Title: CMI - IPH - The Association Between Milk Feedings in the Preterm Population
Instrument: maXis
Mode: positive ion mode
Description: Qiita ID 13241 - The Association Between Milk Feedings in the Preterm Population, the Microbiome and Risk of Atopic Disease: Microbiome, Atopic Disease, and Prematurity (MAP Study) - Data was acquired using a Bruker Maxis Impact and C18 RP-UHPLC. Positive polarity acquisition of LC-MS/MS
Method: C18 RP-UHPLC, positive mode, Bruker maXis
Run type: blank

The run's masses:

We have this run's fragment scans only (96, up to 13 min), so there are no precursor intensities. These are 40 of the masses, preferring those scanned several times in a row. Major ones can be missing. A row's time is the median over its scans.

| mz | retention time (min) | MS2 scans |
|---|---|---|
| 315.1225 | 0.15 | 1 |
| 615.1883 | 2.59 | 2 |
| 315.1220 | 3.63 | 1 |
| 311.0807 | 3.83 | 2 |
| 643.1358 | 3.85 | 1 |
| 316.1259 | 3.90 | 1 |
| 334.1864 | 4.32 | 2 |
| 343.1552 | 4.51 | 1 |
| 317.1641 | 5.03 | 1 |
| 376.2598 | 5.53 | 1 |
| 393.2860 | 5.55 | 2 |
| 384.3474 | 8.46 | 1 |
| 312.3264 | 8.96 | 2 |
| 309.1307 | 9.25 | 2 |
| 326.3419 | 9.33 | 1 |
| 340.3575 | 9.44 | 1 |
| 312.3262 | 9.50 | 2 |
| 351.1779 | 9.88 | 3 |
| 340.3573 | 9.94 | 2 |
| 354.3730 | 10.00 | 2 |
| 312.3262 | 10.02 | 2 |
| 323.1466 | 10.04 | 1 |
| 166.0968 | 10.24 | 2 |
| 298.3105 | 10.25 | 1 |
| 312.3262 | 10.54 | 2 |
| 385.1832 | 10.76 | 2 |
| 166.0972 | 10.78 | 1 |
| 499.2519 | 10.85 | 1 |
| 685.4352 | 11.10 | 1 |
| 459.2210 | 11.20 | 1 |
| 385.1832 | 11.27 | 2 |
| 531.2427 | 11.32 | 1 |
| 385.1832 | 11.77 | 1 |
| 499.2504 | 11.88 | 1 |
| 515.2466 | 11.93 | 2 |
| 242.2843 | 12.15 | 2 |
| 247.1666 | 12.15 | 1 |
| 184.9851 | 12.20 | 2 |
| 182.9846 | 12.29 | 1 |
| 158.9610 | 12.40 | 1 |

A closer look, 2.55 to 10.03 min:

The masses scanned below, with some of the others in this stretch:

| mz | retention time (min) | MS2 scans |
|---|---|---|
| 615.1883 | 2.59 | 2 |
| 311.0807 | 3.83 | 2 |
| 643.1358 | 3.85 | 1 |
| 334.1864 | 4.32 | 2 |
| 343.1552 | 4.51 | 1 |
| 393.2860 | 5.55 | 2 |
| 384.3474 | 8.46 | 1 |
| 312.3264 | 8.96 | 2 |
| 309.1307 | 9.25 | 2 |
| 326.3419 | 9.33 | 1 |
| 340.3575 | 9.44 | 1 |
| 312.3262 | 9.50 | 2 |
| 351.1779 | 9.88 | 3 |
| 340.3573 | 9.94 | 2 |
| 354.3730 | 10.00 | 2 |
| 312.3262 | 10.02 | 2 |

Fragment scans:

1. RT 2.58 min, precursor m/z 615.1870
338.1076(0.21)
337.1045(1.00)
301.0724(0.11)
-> Candidate ion formulas, none certain: C22H35N2O18+, score 0.10. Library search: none.

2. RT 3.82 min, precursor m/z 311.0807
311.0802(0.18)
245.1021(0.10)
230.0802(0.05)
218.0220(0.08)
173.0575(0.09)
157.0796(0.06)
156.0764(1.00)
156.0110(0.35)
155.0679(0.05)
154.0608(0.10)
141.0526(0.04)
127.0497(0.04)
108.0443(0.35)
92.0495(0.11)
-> Peaks explained: 156.0764 C6H10N3O2+, 156.0110 C6H6NO2S+. Likely Sulfadimethoxine, COc1cc(NS(=O)(=O)c2ccc(N)cc2)nc(OC)n1 (C12H14N4O4S, [M+H]+). Confidence 0.79.
Structure candidates for C12H14N4O4S [M+H]+, most likely first:
- 79% Sulfadimethoxine, COc1cc(NS(=O)(=O)c2ccc(N)cc2)nc(OC)n1
- 9% sulphamoprine, COc1cc(OC)nc(NS(=O)(=O)c2ccc(N)cc2)n1
- 5% Sulfadoxine, COc1ncnc(NS(=O)(=O)c2ccc(N)cc2)c1OC
- 7% something else

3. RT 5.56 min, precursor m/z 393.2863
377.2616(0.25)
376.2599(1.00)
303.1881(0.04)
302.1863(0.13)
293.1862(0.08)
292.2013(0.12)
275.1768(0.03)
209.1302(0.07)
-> Losses from the precursor: NH3 to 376.2599. Tentatively CC(C)(C)C(=O)Nc1cc(NC(=O)C(C)(C)C)cc(NC(=O)C(C)(C)C)c1 (C21H33N3O3, [M+NH4]+). Confidence 0.67.
Structure candidates for C21H33N3O3 [M+NH4]+, most likely first:
- 67% CC(C)(C)C(=O)Nc1cc(NC(=O)C(C)(C)C)cc(NC(=O)C(C)(C)C)c1
- 5% N-[3,5-bis(2-methylbutanoylamino)phenyl]-2-methylbutanamide, CCC(C)C(=O)Nc1cc(NC(=O)C(C)CC)cc(NC(=O)C(C)CC)c1
- 28% something else

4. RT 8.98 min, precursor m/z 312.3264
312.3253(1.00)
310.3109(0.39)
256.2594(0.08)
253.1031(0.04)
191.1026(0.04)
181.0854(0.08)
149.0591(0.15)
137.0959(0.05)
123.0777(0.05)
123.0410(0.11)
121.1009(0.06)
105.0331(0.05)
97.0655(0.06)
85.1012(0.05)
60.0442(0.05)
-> Peaks explained: 121.1009 C9H13+, 97.0655 C6H9O+. Tentative composition C20H42NO+.

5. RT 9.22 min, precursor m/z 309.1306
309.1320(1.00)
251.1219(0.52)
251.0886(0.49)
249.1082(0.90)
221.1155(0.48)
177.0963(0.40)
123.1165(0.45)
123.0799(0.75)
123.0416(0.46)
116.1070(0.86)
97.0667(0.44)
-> Losses from the precursor: C2H4O2 to 249.1082. Assigned product ions: 251.0886 C11H16NaO5+, 249.1082 C12H18NaO4+. Tentative composition C14H22NaO6+. Confidence 0.72.
Structure candidates for C14H22O6 [M+Na]+, most likely first:
- 10% C=CCOC1OC(C)C(OC(C)=O)C2OC(C)(C)OC12
- 4% CC(=O)OC1C(CC=O)OC2COC(C)(C)OC2C1C
- 86% something else

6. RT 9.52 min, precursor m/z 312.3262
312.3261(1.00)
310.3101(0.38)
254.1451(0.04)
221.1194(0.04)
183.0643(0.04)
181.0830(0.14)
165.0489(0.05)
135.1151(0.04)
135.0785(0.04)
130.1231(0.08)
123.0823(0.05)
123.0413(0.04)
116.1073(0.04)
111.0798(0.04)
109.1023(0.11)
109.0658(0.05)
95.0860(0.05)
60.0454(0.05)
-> Fragments: 130.1231 C7H16NO+, 116.1073 C6H14NO+, 111.0798 C7H11O+, 95.0860 C7H11+, 60.0454 C2H6NO+. Likely formula C20H41NO ([M+H]+, ion C20H42NO+).

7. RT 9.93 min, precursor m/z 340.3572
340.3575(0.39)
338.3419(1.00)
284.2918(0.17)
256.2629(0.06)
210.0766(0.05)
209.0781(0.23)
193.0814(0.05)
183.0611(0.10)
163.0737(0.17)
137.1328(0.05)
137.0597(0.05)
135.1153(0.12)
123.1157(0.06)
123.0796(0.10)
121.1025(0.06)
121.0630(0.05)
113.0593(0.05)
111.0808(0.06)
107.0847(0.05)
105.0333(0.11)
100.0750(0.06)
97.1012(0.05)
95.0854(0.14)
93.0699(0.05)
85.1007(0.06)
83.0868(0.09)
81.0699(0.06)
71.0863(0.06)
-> The ion is C22H46NO+. A better scan would help confirm this.

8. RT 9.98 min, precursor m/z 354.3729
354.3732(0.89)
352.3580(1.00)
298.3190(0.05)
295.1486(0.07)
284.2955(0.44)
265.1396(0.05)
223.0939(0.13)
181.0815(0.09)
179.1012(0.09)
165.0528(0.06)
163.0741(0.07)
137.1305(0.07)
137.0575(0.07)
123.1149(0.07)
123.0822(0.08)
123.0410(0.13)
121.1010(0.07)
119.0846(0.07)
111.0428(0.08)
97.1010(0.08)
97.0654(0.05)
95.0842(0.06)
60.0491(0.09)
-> Assigned product ions: 284.2955 C18H38NO+, 121.1010 C9H13+, 97.1010 C7H13+, 97.0654 C6H9O+. Tentative composition C23H48NO+.

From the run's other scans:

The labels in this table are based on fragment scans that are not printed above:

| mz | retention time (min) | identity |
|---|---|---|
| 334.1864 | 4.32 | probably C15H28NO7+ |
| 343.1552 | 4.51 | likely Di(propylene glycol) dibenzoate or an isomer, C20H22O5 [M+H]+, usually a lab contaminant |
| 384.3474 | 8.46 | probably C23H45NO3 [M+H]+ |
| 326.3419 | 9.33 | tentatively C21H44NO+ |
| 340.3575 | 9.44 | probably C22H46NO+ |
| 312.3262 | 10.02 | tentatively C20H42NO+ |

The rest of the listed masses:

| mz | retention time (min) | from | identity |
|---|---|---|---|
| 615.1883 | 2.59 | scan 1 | unknown |
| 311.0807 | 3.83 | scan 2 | likely Sulfadimethoxine, C12H14N4O4S [M+H]+, often an added standard |
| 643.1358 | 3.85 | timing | probably [2M+Na]+ of the molecule that gives 311.0807 (likely Sulfadimethoxine), often an added standard |
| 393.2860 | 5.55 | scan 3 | tentatively CC(C)(C)C(=O)Nc1cc(NC(=O)C(C)(C)C)cc(NC(=O)C(C)(C)C)c1, C21H33N3O3 [M+NH4]+, usually a lab contaminant |
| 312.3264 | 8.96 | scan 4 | tentatively C20H42NO+ |
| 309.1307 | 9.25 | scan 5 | tentatively C14H22NaO6+ |
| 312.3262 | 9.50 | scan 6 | probably C20H41NO [M+H]+ |
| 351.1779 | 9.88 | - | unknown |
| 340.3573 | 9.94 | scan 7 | probably C22H46NO+ |
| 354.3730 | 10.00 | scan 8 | tentatively C23H48NO+ |

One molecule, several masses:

- At 3.83 min, 2 masses probably come from one molecule, likely Sulfadimethoxine (C12H14N4O4S), often an added standard: 311.0807 [M+H]+ and 643.1358 [2M+Na]+.